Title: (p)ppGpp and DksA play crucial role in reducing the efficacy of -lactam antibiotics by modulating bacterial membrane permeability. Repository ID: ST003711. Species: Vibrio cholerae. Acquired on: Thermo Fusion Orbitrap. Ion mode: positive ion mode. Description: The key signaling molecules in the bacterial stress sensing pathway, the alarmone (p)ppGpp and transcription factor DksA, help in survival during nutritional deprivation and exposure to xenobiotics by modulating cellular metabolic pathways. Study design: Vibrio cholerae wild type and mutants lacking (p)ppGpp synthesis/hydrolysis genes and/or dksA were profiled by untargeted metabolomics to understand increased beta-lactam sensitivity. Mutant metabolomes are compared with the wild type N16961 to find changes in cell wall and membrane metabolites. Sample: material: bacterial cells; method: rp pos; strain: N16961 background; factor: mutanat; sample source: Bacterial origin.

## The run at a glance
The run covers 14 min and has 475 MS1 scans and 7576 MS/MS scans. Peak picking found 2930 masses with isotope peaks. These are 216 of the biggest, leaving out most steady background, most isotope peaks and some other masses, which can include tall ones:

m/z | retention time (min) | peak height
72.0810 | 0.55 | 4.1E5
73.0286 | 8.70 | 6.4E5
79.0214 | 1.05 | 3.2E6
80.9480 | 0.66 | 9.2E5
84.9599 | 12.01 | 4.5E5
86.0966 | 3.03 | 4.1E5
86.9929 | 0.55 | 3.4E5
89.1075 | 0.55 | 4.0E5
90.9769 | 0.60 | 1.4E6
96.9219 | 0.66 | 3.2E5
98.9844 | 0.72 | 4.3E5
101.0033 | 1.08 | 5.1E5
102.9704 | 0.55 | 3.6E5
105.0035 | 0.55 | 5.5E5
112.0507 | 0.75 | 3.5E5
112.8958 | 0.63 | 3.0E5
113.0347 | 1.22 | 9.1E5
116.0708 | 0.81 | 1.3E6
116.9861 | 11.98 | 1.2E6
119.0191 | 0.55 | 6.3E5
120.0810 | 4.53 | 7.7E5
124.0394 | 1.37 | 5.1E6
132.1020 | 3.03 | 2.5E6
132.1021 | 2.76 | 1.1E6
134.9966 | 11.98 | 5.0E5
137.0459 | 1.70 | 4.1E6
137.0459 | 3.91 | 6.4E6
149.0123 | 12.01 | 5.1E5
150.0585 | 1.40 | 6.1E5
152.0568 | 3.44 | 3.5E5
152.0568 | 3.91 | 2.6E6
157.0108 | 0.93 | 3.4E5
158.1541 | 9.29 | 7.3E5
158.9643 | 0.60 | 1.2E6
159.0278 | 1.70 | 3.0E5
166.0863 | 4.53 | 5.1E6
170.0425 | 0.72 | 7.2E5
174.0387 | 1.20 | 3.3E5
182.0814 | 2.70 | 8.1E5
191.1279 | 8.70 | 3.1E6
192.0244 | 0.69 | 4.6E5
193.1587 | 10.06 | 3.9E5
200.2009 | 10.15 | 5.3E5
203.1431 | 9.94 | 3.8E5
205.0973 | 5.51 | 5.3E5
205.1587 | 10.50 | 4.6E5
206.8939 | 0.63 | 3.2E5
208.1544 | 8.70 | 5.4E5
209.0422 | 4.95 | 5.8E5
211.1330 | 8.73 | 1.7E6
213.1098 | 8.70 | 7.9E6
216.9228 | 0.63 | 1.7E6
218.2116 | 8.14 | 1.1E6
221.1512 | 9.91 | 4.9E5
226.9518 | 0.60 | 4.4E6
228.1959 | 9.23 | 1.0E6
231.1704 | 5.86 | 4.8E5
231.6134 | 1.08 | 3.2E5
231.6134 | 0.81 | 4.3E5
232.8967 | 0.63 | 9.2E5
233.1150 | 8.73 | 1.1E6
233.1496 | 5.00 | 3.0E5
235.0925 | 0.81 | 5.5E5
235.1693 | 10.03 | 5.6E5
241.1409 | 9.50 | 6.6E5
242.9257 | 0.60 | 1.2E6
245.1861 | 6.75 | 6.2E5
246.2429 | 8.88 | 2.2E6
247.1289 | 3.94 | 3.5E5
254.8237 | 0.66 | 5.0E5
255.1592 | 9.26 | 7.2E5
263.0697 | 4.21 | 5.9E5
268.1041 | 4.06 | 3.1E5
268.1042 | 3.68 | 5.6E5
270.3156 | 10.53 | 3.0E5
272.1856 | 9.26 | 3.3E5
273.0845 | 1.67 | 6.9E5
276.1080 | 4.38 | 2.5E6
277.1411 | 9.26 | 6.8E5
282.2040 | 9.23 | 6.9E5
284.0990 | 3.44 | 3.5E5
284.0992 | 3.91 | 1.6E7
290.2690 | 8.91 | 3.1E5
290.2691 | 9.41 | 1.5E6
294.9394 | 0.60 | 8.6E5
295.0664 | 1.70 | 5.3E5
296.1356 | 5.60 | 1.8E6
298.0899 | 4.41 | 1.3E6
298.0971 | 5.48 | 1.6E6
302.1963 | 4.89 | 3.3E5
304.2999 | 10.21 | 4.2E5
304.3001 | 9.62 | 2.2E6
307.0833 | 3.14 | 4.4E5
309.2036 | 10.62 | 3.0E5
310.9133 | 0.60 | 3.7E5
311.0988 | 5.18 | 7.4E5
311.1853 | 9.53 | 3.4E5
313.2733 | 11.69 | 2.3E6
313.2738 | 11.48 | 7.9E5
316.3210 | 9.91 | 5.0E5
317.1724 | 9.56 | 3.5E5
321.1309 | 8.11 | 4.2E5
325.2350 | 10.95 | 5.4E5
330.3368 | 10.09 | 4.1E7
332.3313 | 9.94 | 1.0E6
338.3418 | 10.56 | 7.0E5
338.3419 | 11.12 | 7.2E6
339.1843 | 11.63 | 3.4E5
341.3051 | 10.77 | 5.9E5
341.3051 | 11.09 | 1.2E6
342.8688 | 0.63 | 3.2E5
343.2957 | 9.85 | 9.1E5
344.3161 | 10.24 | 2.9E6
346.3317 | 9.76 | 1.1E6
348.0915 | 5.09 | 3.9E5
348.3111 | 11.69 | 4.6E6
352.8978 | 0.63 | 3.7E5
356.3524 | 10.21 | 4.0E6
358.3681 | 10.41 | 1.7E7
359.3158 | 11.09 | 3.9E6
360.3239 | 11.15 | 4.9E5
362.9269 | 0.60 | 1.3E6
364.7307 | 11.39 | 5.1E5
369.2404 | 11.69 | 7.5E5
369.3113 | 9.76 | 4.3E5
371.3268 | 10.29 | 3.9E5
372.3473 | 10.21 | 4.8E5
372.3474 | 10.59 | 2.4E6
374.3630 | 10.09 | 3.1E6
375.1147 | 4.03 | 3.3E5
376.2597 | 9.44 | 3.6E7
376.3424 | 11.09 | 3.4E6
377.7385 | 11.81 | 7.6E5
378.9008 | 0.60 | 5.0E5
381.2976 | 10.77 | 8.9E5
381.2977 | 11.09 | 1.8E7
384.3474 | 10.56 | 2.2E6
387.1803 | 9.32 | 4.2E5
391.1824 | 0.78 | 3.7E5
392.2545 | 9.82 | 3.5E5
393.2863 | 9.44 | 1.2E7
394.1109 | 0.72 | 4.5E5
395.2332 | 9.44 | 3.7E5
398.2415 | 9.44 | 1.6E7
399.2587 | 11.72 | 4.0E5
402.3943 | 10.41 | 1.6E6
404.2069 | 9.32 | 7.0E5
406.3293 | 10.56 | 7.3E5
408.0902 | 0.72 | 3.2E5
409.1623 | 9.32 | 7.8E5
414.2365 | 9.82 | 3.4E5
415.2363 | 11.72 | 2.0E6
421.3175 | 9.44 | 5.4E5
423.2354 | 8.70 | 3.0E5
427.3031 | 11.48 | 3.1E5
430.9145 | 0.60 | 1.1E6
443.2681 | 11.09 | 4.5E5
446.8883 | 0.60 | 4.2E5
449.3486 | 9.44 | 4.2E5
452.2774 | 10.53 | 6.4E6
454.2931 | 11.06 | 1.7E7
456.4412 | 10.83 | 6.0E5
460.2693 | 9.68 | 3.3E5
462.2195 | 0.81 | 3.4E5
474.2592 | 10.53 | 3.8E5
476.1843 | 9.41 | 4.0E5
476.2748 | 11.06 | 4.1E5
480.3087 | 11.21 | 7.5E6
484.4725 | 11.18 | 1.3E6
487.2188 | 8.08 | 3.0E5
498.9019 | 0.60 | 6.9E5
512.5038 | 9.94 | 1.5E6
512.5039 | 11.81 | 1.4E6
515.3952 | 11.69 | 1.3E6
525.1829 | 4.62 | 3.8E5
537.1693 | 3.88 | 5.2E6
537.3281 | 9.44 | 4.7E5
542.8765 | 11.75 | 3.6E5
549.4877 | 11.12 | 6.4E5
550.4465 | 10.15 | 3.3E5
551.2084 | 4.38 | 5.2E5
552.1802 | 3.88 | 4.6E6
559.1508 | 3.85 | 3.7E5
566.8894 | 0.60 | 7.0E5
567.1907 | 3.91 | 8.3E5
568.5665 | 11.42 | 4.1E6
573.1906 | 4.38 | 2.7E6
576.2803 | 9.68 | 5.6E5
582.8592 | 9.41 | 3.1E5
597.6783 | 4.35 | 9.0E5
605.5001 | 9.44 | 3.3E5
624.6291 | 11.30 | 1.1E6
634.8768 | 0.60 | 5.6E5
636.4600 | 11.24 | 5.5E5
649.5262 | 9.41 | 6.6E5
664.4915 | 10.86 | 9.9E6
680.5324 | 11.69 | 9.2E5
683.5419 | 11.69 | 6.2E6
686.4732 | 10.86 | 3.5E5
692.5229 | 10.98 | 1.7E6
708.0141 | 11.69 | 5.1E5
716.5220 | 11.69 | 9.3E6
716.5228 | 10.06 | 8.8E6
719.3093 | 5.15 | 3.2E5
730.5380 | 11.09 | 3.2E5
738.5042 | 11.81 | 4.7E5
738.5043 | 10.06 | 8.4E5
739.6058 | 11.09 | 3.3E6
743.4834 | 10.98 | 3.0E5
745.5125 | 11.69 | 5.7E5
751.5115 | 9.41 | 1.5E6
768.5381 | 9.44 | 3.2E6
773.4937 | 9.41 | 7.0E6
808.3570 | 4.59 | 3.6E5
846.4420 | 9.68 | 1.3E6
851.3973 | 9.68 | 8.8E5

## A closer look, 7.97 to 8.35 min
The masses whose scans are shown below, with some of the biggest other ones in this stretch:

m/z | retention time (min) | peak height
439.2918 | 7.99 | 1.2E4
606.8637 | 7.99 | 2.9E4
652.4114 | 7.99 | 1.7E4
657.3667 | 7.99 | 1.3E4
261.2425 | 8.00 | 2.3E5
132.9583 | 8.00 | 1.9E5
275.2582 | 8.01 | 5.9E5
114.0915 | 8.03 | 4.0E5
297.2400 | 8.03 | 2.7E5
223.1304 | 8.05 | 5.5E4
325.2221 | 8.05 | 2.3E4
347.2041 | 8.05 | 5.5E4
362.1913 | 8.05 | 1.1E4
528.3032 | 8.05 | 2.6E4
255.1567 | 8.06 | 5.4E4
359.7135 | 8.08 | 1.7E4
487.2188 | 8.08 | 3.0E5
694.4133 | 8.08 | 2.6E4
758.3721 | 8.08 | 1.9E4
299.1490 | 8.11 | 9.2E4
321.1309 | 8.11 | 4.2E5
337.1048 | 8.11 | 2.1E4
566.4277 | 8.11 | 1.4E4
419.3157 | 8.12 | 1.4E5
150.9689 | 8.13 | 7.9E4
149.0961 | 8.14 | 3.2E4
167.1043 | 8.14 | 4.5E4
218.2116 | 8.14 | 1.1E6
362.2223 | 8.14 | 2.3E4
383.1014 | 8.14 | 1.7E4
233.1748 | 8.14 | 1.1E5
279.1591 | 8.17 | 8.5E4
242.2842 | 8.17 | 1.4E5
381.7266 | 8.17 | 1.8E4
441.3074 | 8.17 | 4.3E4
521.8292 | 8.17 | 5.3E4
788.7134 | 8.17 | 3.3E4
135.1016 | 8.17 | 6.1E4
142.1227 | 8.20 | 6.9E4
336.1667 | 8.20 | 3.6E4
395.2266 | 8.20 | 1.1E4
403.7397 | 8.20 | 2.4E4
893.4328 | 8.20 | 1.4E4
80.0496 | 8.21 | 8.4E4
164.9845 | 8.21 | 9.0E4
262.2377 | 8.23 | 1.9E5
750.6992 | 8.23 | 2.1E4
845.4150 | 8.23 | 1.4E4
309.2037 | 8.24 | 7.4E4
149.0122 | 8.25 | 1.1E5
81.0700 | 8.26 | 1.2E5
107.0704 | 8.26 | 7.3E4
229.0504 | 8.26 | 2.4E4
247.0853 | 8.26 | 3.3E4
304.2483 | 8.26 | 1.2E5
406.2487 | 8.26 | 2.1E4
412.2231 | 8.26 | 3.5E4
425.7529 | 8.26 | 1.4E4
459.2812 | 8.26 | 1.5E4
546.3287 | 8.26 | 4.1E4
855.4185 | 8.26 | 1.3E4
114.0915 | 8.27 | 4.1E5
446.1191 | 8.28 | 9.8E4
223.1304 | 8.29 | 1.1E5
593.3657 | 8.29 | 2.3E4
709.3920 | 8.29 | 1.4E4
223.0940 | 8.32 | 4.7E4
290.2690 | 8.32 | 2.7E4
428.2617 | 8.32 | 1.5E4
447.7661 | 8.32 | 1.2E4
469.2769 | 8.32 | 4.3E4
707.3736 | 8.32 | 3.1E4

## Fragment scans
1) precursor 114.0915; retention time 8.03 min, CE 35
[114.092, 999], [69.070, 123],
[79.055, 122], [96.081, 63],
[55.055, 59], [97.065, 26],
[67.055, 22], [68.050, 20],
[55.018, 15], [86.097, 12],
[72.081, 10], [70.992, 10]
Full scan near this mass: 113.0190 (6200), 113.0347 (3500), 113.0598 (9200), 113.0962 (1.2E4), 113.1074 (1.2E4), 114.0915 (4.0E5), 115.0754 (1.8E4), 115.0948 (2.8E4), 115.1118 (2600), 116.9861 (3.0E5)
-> The ion is C6H12NO+.
Fragment ions:
- 55.018 C3H3O+ (loss of C3H9N)
- 55.055 C4H7+ (loss of C2H5NO)
- 67.055 C5H7+ (loss of CH5NO)
- 68.050 C4H6N+ (loss of C2H6O)
- 69.070 C5H9+ (loss of CH3NO)
- 72.081 C4H10N+ (loss of C2H2O)
- 79.055 C6H7+ (loss of H2O + NH3)
- 86.097 C5H12N+ (loss of CO)
- 96.081 C6H10N+ (loss of H2O)
- 97.065 C6H9O+ (loss of NH3)
- 114.092 C6H12NO+ (precursor)

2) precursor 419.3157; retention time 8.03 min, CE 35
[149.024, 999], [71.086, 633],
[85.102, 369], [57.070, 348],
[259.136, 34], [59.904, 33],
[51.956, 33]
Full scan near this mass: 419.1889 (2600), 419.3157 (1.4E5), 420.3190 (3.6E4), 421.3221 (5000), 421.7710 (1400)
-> Level 4: C26H42O4 | [M+H]+.
Fragment ions:
- 57.070 C4H9+
- 71.086 C5H11+
- 85.102 C6H13+
- 149.024 C8H5O3+

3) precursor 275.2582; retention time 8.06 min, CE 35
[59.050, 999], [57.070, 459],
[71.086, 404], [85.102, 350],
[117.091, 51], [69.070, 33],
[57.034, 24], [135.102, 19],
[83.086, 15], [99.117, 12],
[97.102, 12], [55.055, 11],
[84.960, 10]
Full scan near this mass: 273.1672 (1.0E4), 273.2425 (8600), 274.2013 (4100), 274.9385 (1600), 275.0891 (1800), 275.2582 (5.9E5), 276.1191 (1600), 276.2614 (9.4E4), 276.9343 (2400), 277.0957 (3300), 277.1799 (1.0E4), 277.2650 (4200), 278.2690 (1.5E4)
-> C16H35O3+; most likely C16H34O3 as [M+H]+. No structure assigned.
Fragment ions:
- 57.070 C4H9+
- 59.050 C3H7O+
- 71.086 C5H11+
- 85.102 C6H13+
- 117.091 C6H13O2+
Ranked candidates for C16H34O3 [M+H]+:
- 11% 1-(1-decoxypropan-2-yloxy)propan-2-ol, CCCCCCCCCCOCC(C)OCC(C)O
- 8% CC(C)CCCC(C)CCOCC(C)OCC(C)O (in silico)
- 81% none of these

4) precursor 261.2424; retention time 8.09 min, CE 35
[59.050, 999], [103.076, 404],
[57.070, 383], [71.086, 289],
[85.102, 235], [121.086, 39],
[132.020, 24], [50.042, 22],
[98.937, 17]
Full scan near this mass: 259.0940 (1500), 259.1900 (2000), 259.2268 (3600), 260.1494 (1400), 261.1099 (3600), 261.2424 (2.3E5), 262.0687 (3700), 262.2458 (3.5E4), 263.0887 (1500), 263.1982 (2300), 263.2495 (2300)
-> C15H33O3+; most likely C15H32O3 as [M+H]+. No structure assigned.
Fragment ions:
- 57.070 C4H9+
- 59.050 C3H7O+
- 71.086 C5H11+
- 85.102 C6H13+
- 103.076 C5H11O2+
Ranked candidates for C15H32O3 [M+H]+:
- 45% 1-[2-(2-methoxyethoxy)ethoxy]decane, CCCCCCCCCCOCCOCCOC
- 55% none of these

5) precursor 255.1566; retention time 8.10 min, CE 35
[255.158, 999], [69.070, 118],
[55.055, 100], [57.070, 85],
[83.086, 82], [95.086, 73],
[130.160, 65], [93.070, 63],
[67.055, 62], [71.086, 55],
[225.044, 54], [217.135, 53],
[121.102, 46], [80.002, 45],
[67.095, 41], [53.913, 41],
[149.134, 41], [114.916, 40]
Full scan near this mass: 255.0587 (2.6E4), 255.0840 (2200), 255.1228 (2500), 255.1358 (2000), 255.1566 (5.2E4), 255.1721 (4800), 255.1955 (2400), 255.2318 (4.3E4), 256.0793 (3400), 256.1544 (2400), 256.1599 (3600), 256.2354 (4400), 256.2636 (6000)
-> The ion is C12H24NaO4+. Another ion of the same compound would help confirm this.
Fragment ions:
- 55.055 C4H7+
- 57.070 C4H9+
- 67.055 C5H7+
- 69.070 C5H9+
- 71.086 C5H11+
- 83.086 C6H11+
- 93.070 C7H9+
- 95.086 C7H11+
- 121.102 C9H13+
- 149.134 C11H17+
- 255.158 C12H24NaO4+ (precursor)

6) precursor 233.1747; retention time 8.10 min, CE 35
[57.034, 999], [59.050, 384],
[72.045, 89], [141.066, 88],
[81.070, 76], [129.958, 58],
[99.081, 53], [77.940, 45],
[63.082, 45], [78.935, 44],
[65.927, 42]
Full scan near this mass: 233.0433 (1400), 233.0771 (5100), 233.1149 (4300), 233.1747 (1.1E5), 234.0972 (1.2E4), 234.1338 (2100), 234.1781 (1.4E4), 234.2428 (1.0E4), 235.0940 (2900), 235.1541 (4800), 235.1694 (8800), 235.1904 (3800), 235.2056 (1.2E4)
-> The ion is C12H25O4+.
Fragment ions:
- 57.034 C3H5O+
- 59.050 C3H7O+
- 81.070 C6H9+
- 99.081 C6H11O+
Ranked candidates:
- 5% C=CCOCC(C)OCC(C)OCC(C)O as [M+H]+
- 5% Tetrapropylene glycol, CC(O)COC(C)COC(C)COC(C)CO as [M+H-H2O]+
- 90% none of these

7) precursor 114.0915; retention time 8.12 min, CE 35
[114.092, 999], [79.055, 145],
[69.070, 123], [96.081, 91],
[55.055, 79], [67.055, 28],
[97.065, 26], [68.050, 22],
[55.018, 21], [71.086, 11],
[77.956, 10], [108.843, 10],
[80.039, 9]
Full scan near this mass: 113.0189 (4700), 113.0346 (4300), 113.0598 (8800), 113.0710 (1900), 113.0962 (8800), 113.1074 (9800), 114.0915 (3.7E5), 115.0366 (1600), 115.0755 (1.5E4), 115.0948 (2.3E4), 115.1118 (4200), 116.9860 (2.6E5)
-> The ion is C6H12NO+.
Fragment ions:
- 55.018 C3H3O+ (loss of C3H9N)
- 55.055 C4H7+ (loss of C2H5NO)
- 67.055 C5H7+ (loss of CH5NO)
- 68.050 C4H6N+ (loss of C2H6O)
- 69.070 C5H9+ (loss of CH3NO)
- 71.086 C5H11+ (loss of HNCO)
- 79.055 C6H7+ (loss of H2O + NH3)
- 96.081 C6H10N+ (loss of H2O)
- 97.065 C6H9O+ (loss of NH3)
- 114.092 C6H12NO+ (precursor)

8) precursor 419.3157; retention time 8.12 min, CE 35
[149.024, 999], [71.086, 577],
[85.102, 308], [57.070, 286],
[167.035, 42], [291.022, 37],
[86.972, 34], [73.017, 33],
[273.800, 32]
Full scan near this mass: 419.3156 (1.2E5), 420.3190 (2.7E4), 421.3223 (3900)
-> Formula only (level 4): C26H42O4, [M+H]+.
Fragment ions:
- 57.070 C4H9+
- 71.086 C5H11+
- 85.102 C6H13+
- 149.024 C8H5O3+
- 167.035 C8H7O4+

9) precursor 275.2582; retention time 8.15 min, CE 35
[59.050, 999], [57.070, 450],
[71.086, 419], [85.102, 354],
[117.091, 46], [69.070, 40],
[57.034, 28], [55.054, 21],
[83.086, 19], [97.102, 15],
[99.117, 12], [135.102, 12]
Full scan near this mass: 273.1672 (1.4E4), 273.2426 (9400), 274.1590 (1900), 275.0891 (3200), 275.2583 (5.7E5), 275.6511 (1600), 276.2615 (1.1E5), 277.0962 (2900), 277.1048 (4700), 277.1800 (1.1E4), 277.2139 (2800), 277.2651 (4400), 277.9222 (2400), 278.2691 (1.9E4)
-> C16H35O3+; most likely C16H34O3 as [M+H]+. No structure assigned.
Fragment ions:
- 57.070 C4H9+
- 59.050 C3H7O+
- 71.086 C5H11+
- 85.102 C6H13+
- 117.091 C6H13O2+
Ranked candidates for C16H34O3 [M+H]+:
- 11% 1-(1-decoxypropan-2-yloxy)propan-2-ol, CCCCCCCCCCOCC(C)OCC(C)O
- 8% CC(C)CCCC(C)CCOCC(C)OCC(C)O (in silico)
- 81% none of these

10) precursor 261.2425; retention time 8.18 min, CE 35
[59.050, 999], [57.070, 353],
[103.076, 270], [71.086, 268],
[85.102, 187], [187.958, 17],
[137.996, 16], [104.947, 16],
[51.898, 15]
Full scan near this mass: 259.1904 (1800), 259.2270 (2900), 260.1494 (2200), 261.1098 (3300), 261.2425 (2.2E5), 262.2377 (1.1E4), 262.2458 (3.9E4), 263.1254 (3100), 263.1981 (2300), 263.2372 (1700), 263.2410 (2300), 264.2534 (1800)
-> C15H33O3+; most likely C15H32O3 as [M+H]+. No structure assigned. Class: Organooxygen compounds.
Fragment ions:
- 57.070 C4H9+
- 59.050 C3H7O+
- 71.086 C5H11+
- 85.102 C6H13+
- 103.076 C5H11O2+
Ranked candidates for C15H32O3 [M+H]+:
- 45% 1-[2-(2-methoxyethoxy)ethoxy]decane, CCCCCCCCCCOCCOCCOC
- 55% none of these

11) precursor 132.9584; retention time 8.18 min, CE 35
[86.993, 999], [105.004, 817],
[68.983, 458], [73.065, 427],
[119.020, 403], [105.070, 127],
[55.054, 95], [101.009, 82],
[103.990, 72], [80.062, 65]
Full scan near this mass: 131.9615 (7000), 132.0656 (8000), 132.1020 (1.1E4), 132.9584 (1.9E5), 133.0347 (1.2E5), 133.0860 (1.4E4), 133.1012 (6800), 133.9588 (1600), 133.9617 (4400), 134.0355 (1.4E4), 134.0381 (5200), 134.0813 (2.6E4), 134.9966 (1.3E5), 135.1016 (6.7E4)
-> No formula scored well. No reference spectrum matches.

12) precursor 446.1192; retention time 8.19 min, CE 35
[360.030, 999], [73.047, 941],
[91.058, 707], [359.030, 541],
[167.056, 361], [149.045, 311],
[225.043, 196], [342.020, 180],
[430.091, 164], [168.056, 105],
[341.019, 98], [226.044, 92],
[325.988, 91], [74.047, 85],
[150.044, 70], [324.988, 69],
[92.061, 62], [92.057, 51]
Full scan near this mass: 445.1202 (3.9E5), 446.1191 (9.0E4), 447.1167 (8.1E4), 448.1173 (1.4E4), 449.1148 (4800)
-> Likely siloxane background ion.

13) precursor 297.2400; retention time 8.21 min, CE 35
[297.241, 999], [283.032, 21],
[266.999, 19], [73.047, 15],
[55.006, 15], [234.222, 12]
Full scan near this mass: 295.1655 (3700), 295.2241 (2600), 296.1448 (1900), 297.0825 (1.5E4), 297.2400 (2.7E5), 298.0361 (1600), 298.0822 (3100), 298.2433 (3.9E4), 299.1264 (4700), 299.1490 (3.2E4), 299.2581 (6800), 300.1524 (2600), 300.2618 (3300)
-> Likely siloxane background ion. A better scan would help confirm this.

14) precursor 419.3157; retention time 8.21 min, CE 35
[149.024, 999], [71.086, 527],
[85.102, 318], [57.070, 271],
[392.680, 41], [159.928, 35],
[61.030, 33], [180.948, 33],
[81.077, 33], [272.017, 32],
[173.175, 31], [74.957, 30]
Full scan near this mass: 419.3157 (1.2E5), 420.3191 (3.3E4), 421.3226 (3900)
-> Tentative formulas, best first: C26H43O4+, score 0.90. Top candidate: [M+H]+ of C26H42O4. Under C26H43O4+: fragments: 149.024 C8H5O3+, 85.102 C6H13+, 71.086 C5H11+, 57.070 C4H9+. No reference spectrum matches.

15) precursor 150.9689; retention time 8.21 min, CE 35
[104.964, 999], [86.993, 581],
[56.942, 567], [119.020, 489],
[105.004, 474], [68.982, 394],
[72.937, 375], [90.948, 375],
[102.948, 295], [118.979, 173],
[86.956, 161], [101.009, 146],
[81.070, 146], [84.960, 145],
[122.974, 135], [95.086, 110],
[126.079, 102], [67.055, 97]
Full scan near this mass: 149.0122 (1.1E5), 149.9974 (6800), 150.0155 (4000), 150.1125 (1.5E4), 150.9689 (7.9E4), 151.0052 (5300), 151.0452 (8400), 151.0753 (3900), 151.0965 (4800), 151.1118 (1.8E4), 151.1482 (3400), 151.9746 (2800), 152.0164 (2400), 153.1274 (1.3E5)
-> Probably not a sample metabolite as such: iron adduct ion, FeC2H7O4+.

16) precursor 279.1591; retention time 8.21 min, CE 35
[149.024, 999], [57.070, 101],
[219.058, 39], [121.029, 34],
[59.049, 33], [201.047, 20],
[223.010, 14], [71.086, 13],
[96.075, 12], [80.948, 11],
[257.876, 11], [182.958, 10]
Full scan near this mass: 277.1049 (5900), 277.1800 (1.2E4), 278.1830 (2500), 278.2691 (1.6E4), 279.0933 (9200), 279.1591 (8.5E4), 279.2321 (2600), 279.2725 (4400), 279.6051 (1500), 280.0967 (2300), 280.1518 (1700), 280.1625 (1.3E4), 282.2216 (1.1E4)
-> [M+H]+ of C16H22O4; probably Dibutyl phthalate, CCCCOC(=O)c1ccccc1C(=O)OCCCC or a near isomer. Class: Benzene and substituted derivatives.
Fragment ions:
- 57.070 C4H9+
- 149.024 C8H5O3+

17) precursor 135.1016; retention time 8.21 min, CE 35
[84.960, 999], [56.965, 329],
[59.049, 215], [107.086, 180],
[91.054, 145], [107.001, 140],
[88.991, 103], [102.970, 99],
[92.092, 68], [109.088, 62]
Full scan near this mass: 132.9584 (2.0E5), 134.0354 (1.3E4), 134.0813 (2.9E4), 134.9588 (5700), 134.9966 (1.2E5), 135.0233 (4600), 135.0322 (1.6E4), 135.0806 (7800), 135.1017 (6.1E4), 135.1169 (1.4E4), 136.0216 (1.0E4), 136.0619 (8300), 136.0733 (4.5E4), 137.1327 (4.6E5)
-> Ion formula probably C6H15O3+. Much of the strong signal is not assigned to this ion. The spectrum may be mixed.

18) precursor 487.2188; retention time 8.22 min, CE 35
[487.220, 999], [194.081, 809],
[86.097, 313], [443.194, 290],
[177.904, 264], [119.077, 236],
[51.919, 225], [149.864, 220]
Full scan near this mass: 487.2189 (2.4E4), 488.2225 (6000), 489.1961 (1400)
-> C24H31N4O7+; most likely C24H30N4O7 as [M+H]+. No structure assigned. Class: Benzene and substituted derivatives. A better scan would help confirm this.
Fragment ions:
- 86.097 C5H12N+
- 194.081 C10H12NO3+
- 443.194 C22H27N4O6+ (loss of C2H4O)
- 487.220 C24H31N4O7+ (precursor)
Ranked candidates:
- 15% CC1OC(c2cccc(O)c2O)=NC1C(=O)NCCCNCCCNC(=O)c1cccc(O)c1O as [M+H]+ (in silico)
- 5% CC(O)C(NC(=O)c1cccc(O)c1O)C(=O)NCCCNCCCNC(=O)c1cccc(O)c1O as [M+H-H2O]+
- 80% none of these

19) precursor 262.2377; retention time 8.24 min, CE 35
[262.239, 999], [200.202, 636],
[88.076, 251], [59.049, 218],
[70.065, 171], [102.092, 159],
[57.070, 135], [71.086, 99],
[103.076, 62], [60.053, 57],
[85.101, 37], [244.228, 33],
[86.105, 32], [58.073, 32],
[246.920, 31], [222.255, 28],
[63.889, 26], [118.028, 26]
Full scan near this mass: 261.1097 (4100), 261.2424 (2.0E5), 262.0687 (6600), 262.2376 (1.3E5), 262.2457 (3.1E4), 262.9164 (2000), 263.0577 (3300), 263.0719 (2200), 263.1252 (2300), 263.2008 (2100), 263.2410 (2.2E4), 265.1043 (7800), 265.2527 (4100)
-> The ion is C14H32NO3+.
Fragment ions:
- 57.070 C4H9+
- 59.049 C3H7O+
- 70.065 C4H8N+
- 71.086 C5H11+
- 85.101 C6H13+
- 88.076 C4H10NO+
- 102.092 C5H12NO+
- 103.076 C5H11O2+
- 200.202 C12H26NO+ (loss of C2H6O2)
- 244.228 C14H30NO2+ (loss of H2O)
- 262.239 C14H32NO3+ (precursor)

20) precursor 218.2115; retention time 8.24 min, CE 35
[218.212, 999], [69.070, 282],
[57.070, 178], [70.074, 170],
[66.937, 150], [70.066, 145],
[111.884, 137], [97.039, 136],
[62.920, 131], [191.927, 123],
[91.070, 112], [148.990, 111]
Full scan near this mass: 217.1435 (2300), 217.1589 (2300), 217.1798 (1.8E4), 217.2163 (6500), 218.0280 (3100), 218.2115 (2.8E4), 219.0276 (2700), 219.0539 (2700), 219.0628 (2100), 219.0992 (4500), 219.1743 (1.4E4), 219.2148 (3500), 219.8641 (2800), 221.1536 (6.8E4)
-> Ion formula probably C12H28NO2+.

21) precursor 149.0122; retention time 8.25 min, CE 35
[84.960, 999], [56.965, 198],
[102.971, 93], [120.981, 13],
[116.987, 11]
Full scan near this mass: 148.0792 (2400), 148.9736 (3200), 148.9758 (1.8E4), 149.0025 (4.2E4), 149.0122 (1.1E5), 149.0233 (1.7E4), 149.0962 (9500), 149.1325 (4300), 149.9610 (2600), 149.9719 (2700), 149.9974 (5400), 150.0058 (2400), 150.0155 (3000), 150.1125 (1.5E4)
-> Probably not a sample metabolite as such: calcium adduct ion, CaC3H9O4+.

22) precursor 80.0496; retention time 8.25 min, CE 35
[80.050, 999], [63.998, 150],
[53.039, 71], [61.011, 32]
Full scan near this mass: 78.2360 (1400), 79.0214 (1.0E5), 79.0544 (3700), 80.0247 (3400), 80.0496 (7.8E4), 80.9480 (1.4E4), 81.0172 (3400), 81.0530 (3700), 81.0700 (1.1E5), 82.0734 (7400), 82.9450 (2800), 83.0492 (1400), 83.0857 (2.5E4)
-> Ion formula probably C5H6N+.

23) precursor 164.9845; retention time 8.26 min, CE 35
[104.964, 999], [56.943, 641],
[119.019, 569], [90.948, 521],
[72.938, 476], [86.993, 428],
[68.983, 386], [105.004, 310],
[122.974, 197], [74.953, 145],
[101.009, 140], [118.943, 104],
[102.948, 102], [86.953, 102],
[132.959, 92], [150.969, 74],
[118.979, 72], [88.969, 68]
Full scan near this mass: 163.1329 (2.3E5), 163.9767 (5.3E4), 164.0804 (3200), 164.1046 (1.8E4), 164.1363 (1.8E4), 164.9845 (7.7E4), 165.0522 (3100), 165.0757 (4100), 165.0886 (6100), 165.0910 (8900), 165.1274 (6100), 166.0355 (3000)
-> Likely inorganic or metal-containing ion.

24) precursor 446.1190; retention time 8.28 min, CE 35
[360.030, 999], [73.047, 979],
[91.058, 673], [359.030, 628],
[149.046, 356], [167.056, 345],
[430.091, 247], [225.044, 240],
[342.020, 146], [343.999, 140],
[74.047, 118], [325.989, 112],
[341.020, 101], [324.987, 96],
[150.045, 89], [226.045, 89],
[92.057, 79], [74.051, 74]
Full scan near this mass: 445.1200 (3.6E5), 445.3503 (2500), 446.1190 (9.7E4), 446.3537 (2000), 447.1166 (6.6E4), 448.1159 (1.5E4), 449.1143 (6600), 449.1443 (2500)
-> Likely siloxane background ion.

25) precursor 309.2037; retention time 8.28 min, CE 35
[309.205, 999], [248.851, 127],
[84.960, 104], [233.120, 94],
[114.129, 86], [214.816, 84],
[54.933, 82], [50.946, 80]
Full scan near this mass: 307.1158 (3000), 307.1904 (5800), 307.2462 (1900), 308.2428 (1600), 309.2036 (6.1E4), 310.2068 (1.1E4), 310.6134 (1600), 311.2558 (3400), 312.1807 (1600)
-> The ion is C16H30NaO4+. Another ion of the same compound would help confirm this.

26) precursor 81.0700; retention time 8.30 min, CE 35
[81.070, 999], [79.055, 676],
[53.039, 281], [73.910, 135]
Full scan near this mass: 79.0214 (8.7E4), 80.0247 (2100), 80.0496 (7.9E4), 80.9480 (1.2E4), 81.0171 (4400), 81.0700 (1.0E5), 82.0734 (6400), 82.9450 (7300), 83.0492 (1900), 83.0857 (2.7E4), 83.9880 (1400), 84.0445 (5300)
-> The ion is C6H9+. May be an in-source fragment.

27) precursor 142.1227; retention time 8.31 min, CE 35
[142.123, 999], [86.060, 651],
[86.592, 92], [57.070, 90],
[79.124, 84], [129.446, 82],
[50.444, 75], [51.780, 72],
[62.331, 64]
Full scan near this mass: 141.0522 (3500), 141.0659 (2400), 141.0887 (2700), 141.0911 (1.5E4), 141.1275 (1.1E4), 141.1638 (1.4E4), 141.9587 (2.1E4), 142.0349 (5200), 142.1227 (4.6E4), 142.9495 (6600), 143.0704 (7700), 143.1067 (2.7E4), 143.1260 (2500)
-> C8H16NO+; most likely C8H15NO as [M+H]+. No structure assigned.
Fragment ions:
- 57.070 C4H9+ (loss of C4H7NO)
- 86.060 C4H8NO+ (loss of C4H8)
- 142.123 C8H16NO+ (precursor)
Ranked candidates for C8H15NO [M+H]+:
- 10% 1-(2-methylpropyl)pyrrolidin-2-one, CC(C)CN1CCCC1=O
- 9% 1-butylpyrrolidin-2-one, CCCCN1CCCC1=O
- 81% none of these

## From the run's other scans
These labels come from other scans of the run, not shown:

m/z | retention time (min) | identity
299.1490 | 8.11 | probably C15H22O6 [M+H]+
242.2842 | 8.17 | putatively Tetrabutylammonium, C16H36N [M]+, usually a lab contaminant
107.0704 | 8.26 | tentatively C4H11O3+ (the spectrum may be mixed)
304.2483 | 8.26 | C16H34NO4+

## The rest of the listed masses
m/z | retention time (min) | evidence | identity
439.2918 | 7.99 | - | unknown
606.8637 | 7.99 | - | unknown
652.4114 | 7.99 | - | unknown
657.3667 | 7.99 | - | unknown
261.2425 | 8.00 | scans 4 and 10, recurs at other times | probably C15H32O3 [M+H]+ (perhaps background, or a peak's tail)
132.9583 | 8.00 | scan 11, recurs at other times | unknown (perhaps background, or a peak's tail)
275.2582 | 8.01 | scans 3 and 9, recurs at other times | probably C16H34O3 [M+H]+ (perhaps background, or a peak's tail)
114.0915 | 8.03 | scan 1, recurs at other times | C6H12NO+ (perhaps background, or a peak's tail)
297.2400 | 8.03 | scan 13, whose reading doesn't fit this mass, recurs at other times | unknown (perhaps background, or a peak's tail)
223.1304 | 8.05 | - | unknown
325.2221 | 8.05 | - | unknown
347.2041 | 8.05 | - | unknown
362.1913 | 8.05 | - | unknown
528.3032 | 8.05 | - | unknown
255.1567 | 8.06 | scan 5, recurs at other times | probably C12H24NaO4+ (perhaps background, or a peak's tail)
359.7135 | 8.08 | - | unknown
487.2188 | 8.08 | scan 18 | probably C24H30N4O7 [M+H]+
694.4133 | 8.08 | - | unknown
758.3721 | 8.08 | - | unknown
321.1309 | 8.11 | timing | probably [M+Na]+ of the molecule that gives 299.1490 (C15H22O6)
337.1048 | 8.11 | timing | probably [M+K]+ of the molecule that gives 299.1490 (C15H22O6)
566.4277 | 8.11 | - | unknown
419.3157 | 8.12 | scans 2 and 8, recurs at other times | probably C26H42O4 [M+H]+ (perhaps background, or a peak's tail)
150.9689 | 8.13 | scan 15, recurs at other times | probably an iron adduct ion (perhaps background, or a peak's tail)
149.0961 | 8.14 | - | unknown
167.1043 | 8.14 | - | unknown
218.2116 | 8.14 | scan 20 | tentatively C12H28NO2+
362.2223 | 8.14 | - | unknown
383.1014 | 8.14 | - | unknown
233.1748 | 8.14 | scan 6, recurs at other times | C12H25O4+ (perhaps background, or a peak's tail)
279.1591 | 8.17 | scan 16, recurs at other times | likely Dibutyl phthalate or an isomer, C16H22O4 [M+H]+, usually a lab contaminant (perhaps background, or a peak's tail)
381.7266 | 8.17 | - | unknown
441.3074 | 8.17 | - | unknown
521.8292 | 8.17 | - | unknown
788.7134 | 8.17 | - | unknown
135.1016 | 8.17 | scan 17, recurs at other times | tentatively C6H15O3+ (the spectrum may be mixed) (perhaps background, or a peak's tail)
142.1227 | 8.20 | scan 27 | probably C8H15NO [M+H]+
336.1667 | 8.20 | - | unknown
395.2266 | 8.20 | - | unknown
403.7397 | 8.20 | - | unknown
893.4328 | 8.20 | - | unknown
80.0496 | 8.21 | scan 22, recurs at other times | tentatively C5H6N+ (perhaps background, or a peak's tail)
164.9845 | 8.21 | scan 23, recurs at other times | probably an inorganic or metal-containing ion (perhaps background, or a peak's tail)
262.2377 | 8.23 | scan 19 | C14H32NO3+
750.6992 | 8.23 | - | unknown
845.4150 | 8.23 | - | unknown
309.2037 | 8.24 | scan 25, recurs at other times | probably C16H30NaO4+ (perhaps background, or a peak's tail)
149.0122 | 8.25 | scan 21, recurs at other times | probably a calcium adduct ion (perhaps background, or a peak's tail)
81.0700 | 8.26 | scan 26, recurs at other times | probably C6H9+ (perhaps background, or a peak's tail)
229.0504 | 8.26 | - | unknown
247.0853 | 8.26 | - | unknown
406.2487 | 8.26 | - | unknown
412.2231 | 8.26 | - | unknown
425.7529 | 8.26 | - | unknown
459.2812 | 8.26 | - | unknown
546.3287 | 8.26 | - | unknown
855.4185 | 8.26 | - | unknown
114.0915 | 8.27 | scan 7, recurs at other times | C6H12NO+ (perhaps background, or a peak's tail)
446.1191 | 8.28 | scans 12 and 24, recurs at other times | probably a siloxane background ion (perhaps background, or a peak's tail)
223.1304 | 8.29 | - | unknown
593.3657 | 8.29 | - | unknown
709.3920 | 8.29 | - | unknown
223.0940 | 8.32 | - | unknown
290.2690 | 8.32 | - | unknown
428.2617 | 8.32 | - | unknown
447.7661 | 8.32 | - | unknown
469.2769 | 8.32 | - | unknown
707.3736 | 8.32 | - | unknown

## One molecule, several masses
- At 8.11 min, 3 masses probably come from one molecule, C15H22O6: 299.1490 [M+H]+, 321.1309 [M+Na]+ and 337.1048 [M+K]+.